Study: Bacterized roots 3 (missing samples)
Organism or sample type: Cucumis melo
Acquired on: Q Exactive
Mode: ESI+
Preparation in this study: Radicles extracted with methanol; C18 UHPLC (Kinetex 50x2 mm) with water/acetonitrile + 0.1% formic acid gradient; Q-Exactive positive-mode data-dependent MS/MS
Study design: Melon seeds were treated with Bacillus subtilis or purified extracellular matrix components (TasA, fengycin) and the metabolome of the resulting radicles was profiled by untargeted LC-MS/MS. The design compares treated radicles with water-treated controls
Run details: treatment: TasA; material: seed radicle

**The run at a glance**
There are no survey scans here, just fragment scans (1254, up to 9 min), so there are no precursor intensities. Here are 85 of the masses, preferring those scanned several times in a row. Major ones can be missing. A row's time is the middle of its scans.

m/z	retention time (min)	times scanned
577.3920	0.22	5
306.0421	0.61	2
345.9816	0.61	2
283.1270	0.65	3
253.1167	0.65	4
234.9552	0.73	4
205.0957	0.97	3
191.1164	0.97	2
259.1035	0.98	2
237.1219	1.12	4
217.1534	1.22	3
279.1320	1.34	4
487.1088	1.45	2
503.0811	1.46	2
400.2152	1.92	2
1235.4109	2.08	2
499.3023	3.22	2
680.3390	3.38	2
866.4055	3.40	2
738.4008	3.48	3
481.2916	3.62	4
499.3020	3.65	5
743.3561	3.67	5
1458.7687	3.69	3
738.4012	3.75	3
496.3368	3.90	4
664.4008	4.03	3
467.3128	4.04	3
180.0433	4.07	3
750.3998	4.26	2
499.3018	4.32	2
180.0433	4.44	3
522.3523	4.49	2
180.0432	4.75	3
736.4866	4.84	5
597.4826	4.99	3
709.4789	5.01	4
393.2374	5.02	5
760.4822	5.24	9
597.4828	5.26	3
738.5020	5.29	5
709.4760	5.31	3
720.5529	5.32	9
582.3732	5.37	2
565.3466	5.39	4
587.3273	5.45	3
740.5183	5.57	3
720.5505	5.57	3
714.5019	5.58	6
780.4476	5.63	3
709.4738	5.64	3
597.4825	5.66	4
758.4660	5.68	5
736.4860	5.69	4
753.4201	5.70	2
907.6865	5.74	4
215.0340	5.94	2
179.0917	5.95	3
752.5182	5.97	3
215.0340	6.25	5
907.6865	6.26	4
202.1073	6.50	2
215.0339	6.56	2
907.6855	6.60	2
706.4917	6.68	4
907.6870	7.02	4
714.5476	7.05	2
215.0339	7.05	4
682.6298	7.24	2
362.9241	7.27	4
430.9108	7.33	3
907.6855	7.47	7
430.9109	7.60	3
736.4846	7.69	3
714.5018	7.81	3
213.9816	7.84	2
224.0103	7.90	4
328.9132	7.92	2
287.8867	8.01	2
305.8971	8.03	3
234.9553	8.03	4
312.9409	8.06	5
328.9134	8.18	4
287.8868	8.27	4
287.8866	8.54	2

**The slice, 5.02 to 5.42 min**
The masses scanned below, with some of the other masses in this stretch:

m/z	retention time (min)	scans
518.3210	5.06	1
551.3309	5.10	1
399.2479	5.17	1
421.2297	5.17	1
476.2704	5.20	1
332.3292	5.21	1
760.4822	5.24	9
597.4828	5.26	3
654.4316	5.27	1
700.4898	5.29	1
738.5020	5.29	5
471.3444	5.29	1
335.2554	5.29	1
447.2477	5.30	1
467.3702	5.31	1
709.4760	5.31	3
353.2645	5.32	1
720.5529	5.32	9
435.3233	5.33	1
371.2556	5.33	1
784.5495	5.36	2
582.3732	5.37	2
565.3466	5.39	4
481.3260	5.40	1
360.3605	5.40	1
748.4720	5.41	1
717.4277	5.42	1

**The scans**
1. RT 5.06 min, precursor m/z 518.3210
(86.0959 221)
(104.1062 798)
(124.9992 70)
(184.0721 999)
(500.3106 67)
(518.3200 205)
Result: LPC 18:3, C26H48NO7P, [M+H]+; lysophosphatidylcholine by its class-specific fragments.
Peaks:
86.0959 = C5H12N+
104.1062 = C5H14NO+
124.9992 = C2H6O4P+
184.0721 = C5H15NO4P+
500.3106 = C26H47NO6P+ (H2O lost)
518.3200 = precursor

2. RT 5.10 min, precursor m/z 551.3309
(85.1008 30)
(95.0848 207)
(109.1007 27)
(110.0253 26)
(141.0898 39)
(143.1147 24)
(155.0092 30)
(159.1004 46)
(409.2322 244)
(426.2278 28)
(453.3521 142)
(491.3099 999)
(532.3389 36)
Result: Likely formula C32H48O6 ([M+Na]+, ion C32H48NaO6+). (p = 0.94).
Peaks:
95.0848 = C7H11+
159.1004 = C8H15O3+
409.2322 = C24H34NaO4+
491.3099 = C30H44NaO4+ (C2H4O2 lost)

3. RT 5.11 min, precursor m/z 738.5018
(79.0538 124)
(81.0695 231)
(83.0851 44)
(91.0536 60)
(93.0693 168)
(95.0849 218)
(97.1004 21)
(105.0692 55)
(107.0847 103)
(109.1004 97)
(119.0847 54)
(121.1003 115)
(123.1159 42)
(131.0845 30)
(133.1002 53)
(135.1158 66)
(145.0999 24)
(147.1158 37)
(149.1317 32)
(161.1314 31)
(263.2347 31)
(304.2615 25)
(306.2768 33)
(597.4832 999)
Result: Level 3: PE 36:5 | C41H72NO8P | [M+H]+. Only the total of carbons and double bonds is known.
Peaks:
79.0538 = C6H7+
81.0695 = C6H9+
83.0851 = C6H11+
91.0536 = C7H7+
93.0693 = C7H9+
95.0849 = C7H11+
105.0692 = C8H9+
107.0847 = C8H11+
109.1004 = C8H13+
119.0847 = C9H11+
121.1003 = C9H13+
123.1159 = C9H15+
133.1002 = C10H13+
135.1158 = C10H15+
597.4832 = C39H65O4+

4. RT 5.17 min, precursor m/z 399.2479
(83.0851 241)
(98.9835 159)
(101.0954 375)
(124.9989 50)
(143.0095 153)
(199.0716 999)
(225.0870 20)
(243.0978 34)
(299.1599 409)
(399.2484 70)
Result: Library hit: Tri(butoxyethyl)phosphate; C18H39O7P; [M+H]+; O(CCCC)CCOP(=O)(OCCOCCCC)OCCOCCCC.
Peaks:
83.0851 = C6H11+
98.9835 = H4O4P+
101.0954 = C6H13O+ (piece *CCOCCCC)
124.9989 = C2H6O4P+
143.0095 = C2H8O5P+
199.0716 = C6H16O5P+
225.0870 = C8H18O5P+
243.0978 = C8H20O6P+
299.1599 = C12H28O6P+ (piece *OP(=O)(OCCOCCCC)OCCOCCCC)
399.2484 = precursor

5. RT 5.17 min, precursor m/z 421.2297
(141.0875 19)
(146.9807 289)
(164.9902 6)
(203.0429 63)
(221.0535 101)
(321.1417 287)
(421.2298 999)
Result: Elutes with scan 4, and together they fit one molecule, C18H39O7P, as [M+H]+ there and [M+Na]+ here. That would make the ion C18H39NaO7P+.
Candidates for C18H39O7P [M+Na]+, with the chance of each:
17% Tri(butoxyethyl)phosphate, CCCCOCCOP(=O)(OCCOCCCC)OCCOCCCC
83% something else
Peaks:
141.0875 = C6H14NaO2+
146.9807 = C2H5NaO4P+
203.0429 = C6H13NaO4P+
221.0535 = C6H15NaO5P+
321.1417 = C12H27NaO6P+
421.2298 = precursor

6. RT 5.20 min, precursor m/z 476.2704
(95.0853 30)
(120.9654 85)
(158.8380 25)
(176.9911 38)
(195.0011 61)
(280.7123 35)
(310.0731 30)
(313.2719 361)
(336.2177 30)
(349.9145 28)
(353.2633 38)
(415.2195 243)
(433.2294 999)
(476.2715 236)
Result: LPE 16:0, C21H44NO7P, [M+Na]+ (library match).
Peaks:
95.0853 = C7H11+
176.9911 = C3H7NaO5P+
195.0011 = C3H9NaO6P+
313.2719 = C19H37O3+
353.2633 = C19H38NaO4+
415.2195 = C19H37NaO6P+ (C2H7NO lost)
433.2294 = C19H39NaO7P+ (C2H5N lost)
476.2715 = precursor

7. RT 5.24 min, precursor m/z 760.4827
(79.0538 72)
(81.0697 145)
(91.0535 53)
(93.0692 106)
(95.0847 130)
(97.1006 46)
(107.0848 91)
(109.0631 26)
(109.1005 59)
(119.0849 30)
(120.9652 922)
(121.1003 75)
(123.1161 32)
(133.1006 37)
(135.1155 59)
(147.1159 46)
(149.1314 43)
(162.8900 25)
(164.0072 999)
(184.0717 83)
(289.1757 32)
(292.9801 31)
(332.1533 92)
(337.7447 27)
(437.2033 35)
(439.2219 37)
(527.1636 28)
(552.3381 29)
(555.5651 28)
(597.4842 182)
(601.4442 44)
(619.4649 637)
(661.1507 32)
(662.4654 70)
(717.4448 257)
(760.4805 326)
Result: Comes out with scan 3, and together they fit one molecule, C41H72NO8P, as [M+H]+ there and [M+Na]+ here. The ion is then C41H72NNaO8P+.
Peaks:
79.0538 = C6H7+
81.0697 = C6H9+
91.0535 = C7H7+
93.0692 = C7H9+
95.0847 = C7H11+
97.1006 = C7H13+
107.0848 = C8H11+
109.1005 = C8H13+
121.1003 = C9H13+
135.1155 = C10H15+
147.1159 = C11H15+
149.1314 = C11H17+
164.0072 = C2H8NNaO4P+
597.4842 = C39H65O4+
619.4649 = C39H64NaO4+
760.4805 = precursor

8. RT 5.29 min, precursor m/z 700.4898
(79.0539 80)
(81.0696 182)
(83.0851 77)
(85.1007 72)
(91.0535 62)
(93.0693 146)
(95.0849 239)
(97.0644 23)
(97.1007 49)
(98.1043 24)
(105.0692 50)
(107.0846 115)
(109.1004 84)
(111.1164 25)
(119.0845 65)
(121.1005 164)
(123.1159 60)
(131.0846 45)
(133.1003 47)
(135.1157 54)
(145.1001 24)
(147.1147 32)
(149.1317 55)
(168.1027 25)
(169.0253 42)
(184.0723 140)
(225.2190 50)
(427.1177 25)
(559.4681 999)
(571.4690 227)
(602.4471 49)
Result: Ion formula C38H71NO8P+; adduct and structure open. (p = 1.00). Likely class: Glycerophospholipids.
Peaks:
79.0539 = C6H7+
81.0696 = C6H9+
83.0851 = C6H11+
85.1007 = C6H13+
91.0535 = C7H7+
93.0693 = C7H9+
95.0849 = C7H11+
97.1007 = C7H13+
105.0692 = C8H9+
107.0846 = C8H11+
109.1004 = C8H13+
119.0845 = C9H11+
121.1005 = C9H13+
123.1159 = C9H15+
131.0846 = C10H11+
133.1003 = C10H13+
135.1157 = C10H15+
149.1317 = C11H17+
169.0253 = C4H10O5P+
184.0723 = C5H15NO4P+
225.2190 = C15H29O+
559.4681 = C36H63O4+
571.4690 = C37H63O4+

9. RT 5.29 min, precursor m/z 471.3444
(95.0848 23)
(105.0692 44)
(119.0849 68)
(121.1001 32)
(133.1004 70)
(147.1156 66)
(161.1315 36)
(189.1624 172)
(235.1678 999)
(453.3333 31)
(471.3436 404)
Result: Ion formula C30H47O4+; adduct and structure open. (p = 1.00).
Peaks:
105.0692 = C8H9+
119.0849 = C9H11+
133.1004 = C10H13+
147.1156 = C11H15+
189.1624 = C14H21+
235.1678 = C15H23O2+
471.3436 = precursor

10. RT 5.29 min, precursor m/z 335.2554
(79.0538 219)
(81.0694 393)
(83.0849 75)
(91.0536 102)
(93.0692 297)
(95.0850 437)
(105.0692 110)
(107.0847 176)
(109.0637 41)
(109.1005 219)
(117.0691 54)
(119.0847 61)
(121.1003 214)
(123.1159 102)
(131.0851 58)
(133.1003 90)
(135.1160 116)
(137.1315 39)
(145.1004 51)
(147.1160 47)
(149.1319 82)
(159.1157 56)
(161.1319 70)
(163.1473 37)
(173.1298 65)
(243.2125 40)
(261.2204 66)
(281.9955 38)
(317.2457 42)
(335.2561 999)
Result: Ion formula C21H35O3+; adduct and structure open. (p = 1.00).
Peaks:
79.0538 = C6H7+
81.0694 = C6H9+
83.0849 = C6H11+
91.0536 = C7H7+
93.0692 = C7H9+
95.0850 = C7H11+
105.0692 = C8H9+
107.0847 = C8H11+
109.0637 = C7H9O+
109.1005 = C8H13+
117.0691 = C9H9+
119.0847 = C9H11+
121.1003 = C9H13+
123.1159 = C9H15+
131.0851 = C10H11+
133.1003 = C10H13+
135.1160 = C10H15+
137.1315 = C10H17+
145.1004 = C11H13+
147.1160 = C11H15+
149.1319 = C11H17+
159.1157 = C12H15+
161.1319 = C12H17+
163.1473 = C12H19+
261.2204 = C18H29O+ (C3H6O2 lost)
317.2457 = C21H33O2+ (H2O lost)
335.2561 = precursor

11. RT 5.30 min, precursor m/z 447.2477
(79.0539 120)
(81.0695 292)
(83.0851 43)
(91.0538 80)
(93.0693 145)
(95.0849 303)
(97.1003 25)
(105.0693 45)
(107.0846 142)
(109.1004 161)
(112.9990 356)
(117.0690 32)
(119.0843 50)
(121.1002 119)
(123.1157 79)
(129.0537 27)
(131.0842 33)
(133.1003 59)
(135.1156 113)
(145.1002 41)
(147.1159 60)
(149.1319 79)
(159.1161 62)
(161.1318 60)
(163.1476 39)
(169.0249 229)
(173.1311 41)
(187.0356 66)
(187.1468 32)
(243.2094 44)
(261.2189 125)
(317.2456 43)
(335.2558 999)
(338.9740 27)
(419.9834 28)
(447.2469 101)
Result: Likely formula C22H39O7P ([M+H]+, ion C22H40O7P+). (p = 0.98).
Candidates for C22H39O7P [M+H]+, with the chance of each:
11% CCC=CCC=CCC=CCCCCCCCC(=O)OCC(O)COP(=O)(O)OC (in silico)
4% CCC=CCC=CCC=CCCCCCCCC(=O)OC(CO)COP(=O)(O)OC (in silico)
85% something else
Peaks:
79.0539 = C6H7+
81.0695 = C6H9+
83.0851 = C6H11+
91.0538 = C7H7+
93.0693 = C7H9+
95.0849 = C7H11+
105.0693 = C8H9+
107.0846 = C8H11+
109.1004 = C8H13+
112.9990 = CH6O4P+
119.0843 = C9H11+
121.1002 = C9H13+
123.1157 = C9H15+
133.1003 = C10H13+
135.1156 = C10H15+
145.1002 = C11H13+
147.1159 = C11H15+
149.1319 = C11H17+
159.1161 = C12H15+
161.1318 = C12H17+
169.0249 = C4H10O5P+
173.1311 = C13H17+
187.0356 = C4H12O6P+
243.2094 = C18H27+
261.2189 = C18H29O+
317.2456 = C21H33O2+
335.2558 = C21H35O3+
447.2469 = precursor

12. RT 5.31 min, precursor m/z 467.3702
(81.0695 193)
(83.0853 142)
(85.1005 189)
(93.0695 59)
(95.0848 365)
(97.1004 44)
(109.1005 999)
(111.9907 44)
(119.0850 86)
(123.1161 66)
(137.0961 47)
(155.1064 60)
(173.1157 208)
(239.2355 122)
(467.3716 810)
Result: Best ion formula, uncertain: C28H51O5+. (p = 0.73).
Peaks:
81.0695 = C6H9+
83.0853 = C6H11+
85.1005 = C6H13+
93.0695 = C7H9+
95.0848 = C7H11+
97.1004 = C7H13+
109.1005 = C8H13+
119.0850 = C9H11+
123.1161 = C9H15+
137.0961 = C9H13O+
155.1064 = C9H15O2+
173.1157 = C9H17O3+
239.2355 = C16H31O+
467.3716 = precursor

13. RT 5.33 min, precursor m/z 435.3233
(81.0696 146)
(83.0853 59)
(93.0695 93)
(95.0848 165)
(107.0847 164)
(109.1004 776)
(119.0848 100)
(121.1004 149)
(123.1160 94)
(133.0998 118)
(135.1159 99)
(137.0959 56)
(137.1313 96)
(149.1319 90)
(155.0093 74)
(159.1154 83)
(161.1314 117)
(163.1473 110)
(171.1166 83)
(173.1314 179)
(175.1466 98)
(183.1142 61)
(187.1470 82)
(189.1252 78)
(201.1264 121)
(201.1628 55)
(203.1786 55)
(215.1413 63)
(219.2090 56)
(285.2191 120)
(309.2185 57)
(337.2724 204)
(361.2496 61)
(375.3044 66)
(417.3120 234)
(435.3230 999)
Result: Ion formula C30H43O2+; adduct and structure open. (p = 1.00).
Peaks:
81.0696 = C6H9+
83.0853 = C6H11+
93.0695 = C7H9+
95.0848 = C7H11+
107.0847 = C8H11+
109.1004 = C8H13+
119.0848 = C9H11+
121.1004 = C9H13+
123.1160 = C9H15+
133.0998 = C10H13+
135.1159 = C10H15+
137.0959 = C9H13O+
137.1313 = C10H17+
149.1319 = C11H17+
159.1154 = C12H15+
161.1314 = C12H17+
163.1473 = C12H19+
171.1166 = C13H15+
173.1314 = C13H17+
175.1466 = C13H19+
187.1470 = C14H19+
189.1252 = C13H17O+
201.1264 = C14H17O+
201.1628 = C15H21+
203.1786 = C15H23+
215.1413 = C15H19O+
219.2090 = C16H27+
285.2191 = C20H29O+
309.2185 = C22H29O+
361.2496 = C26H33O+ (C4H10O lost)
417.3120 = C30H41O+ (H2O lost)
435.3230 = precursor

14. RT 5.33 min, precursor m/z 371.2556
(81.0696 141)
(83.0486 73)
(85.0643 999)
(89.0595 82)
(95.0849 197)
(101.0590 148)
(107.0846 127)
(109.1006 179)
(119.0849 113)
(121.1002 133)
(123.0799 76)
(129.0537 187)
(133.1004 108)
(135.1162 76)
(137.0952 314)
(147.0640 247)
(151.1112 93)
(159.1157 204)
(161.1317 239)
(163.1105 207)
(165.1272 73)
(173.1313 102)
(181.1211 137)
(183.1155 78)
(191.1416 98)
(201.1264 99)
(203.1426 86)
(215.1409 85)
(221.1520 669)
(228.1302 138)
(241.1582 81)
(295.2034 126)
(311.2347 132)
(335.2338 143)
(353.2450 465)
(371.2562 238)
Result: Ion formula C24H35O3+; adduct and structure open. (p = 1.00). Likely class: Steroids and steroid derivatives.
Peaks:
81.0696 = C6H9+
83.0486 = C5H7O+
85.0643 = C5H9O+
95.0849 = C7H11+
101.0590 = C5H9O2+
107.0846 = C8H11+
109.1006 = C8H13+
119.0849 = C9H11+
121.1002 = C9H13+
123.0799 = C8H11O+
129.0537 = C6H9O3+
133.1004 = C10H13+
135.1162 = C10H15+
137.0952 = C9H13O+
151.1112 = C10H15O+
159.1157 = C12H15+
161.1317 = C12H17+
163.1105 = C11H15O+
165.1272 = C11H17O+
173.1313 = C13H17+
181.1211 = C11H17O2+
183.1155 = C14H15+
191.1416 = C13H19O+
201.1264 = C14H17O+
203.1426 = C14H19O+
215.1409 = C15H19O+
221.1520 = C14H21O2+
295.2034 = C21H27O+ (C3H8O2 lost)
311.2347 = C22H31O+ (C2H4O2 lost)
335.2338 = C24H31O+ (2 H2O lost)
353.2450 = C24H33O2+ (H2O lost)
371.2562 = precursor

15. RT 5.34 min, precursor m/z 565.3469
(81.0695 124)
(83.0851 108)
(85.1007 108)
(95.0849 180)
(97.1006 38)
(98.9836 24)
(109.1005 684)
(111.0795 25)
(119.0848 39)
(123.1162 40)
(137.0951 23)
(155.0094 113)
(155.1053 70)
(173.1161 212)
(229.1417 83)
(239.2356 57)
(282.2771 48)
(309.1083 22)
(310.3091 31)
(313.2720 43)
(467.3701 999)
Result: Likely the lipid PA 25:1;O (C28H53O9P, [M+H]+). (p = 0.75).
Peaks:
81.0695 = C6H9+
83.0851 = C6H11+
85.1007 = C6H13+
95.0849 = C7H11+
109.1005 = C8H13+
155.0094 = C3H8O5P+
155.1053 = C9H15O2+
173.1161 = C9H17O3+
229.1417 = C12H21O4+
239.2356 = C16H31O+
313.2720 = C19H37O3+
467.3701 = C28H51O5+ (H3PO4 lost)

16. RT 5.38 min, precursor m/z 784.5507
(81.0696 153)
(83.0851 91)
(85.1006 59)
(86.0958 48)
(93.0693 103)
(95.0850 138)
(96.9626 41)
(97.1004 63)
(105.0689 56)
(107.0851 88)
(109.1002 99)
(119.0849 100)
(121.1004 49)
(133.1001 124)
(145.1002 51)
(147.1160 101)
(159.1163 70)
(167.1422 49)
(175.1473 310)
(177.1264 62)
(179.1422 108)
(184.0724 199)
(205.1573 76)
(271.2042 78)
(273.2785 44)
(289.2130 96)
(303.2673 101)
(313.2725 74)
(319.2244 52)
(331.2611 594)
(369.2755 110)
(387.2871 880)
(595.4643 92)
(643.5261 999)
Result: Fragments with one fitting formula: 159.1163 C12H15+, 147.1160 C11H15+, 145.1002 C11H13+, 133.1001 C10H13+, 119.0849 C9H11+, 109.1002 C8H13+, 107.0851 C8H11+, 105.0689 C8H9+, 97.1004 C7H13+, 95.0850 C7H11+, 93.0693 C7H9+, 85.1006 C6H13+, 83.0851 C6H11+, 81.0696 C6H9+.

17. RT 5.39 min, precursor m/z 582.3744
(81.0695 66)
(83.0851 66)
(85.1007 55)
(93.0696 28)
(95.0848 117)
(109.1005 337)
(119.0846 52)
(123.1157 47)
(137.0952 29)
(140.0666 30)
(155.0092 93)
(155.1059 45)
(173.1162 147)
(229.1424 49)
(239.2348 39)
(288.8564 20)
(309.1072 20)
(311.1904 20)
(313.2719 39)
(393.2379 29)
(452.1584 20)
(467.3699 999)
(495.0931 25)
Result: Elutes with scan 15, and together they fit one molecule, C28H53O9P, as [M+H]+ there and [M+NH4]+ here. So this ion is probably C28H57NO9P+.
Peaks:
81.0695 = C6H9+
83.0851 = C6H11+
85.1007 = C6H13+
95.0848 = C7H11+
109.1005 = C8H13+
119.0846 = C9H11+
123.1157 = C9H15+
155.0092 = C3H8O5P+
155.1059 = C9H15O2+
173.1162 = C9H17O3+
229.1424 = C12H21O4+

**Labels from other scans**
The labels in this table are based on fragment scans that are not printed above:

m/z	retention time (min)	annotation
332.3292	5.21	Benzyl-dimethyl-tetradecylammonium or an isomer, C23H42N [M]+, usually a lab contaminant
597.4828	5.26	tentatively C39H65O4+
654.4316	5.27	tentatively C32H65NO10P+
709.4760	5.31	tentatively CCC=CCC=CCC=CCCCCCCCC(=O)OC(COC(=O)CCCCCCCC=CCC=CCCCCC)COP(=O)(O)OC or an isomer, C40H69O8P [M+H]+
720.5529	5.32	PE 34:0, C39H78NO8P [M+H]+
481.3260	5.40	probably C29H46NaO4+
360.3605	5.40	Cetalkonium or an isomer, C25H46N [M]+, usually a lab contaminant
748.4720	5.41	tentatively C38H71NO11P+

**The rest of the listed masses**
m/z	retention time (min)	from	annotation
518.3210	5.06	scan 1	LPC 18:3, C26H48NO7P [M+H]+
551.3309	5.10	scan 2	probably C32H48O6 [M+Na]+
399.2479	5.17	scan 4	putatively Tri(butoxyethyl)phosphate, C18H39O7P [M+H]+, usually a lab contaminant
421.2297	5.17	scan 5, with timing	probably [M+Na]+ of the molecule that gives 399.2479 (putatively Tri(butoxyethyl)phosphate), usually a lab contaminant
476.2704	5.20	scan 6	putatively LPE 16:0, C21H44NO7P [M+Na]+
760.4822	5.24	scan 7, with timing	probably [M+Na]+ of the molecule that gives 738.5020 (PE 36:5)
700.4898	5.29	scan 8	C38H71NO8P+
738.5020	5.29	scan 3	PE 36:5, C41H72NO8P [M+H]+
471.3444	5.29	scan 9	C30H47O4+
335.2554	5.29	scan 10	C21H35O3+
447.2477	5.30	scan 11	probably C22H39O7P [M+H]+
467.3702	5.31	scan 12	tentatively C28H51O5+
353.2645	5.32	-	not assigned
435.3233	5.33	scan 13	C30H43O2+
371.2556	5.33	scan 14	C24H35O3+
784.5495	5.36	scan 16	not assigned
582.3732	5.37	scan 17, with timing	probably [M+NH4]+ of the molecule that gives 565.3466 (likely PA 25:1;O)
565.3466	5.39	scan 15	likely PA 25:1;O, C28H53O9P [M+H]+
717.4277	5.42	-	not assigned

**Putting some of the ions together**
- At 5.17 min, 2 masses probably come from one molecule, putatively Tri(butoxyethyl)phosphate (C18H39O7P), usually a lab contaminant: 399.2479 [M+H]+ and 421.2297 [M+Na]+.
- At 5.29 min, 2 masses probably come from one molecule, PE 36:5 (C41H72NO8P): 738.5020 [M+H]+ and 760.4822 [M+Na]+.
- At 5.39 min, 2 masses probably come from one molecule, likely PA 25:1;O (C28H53O9P): 565.3466 [M+H]+ and 582.3732 [M+NH4]+.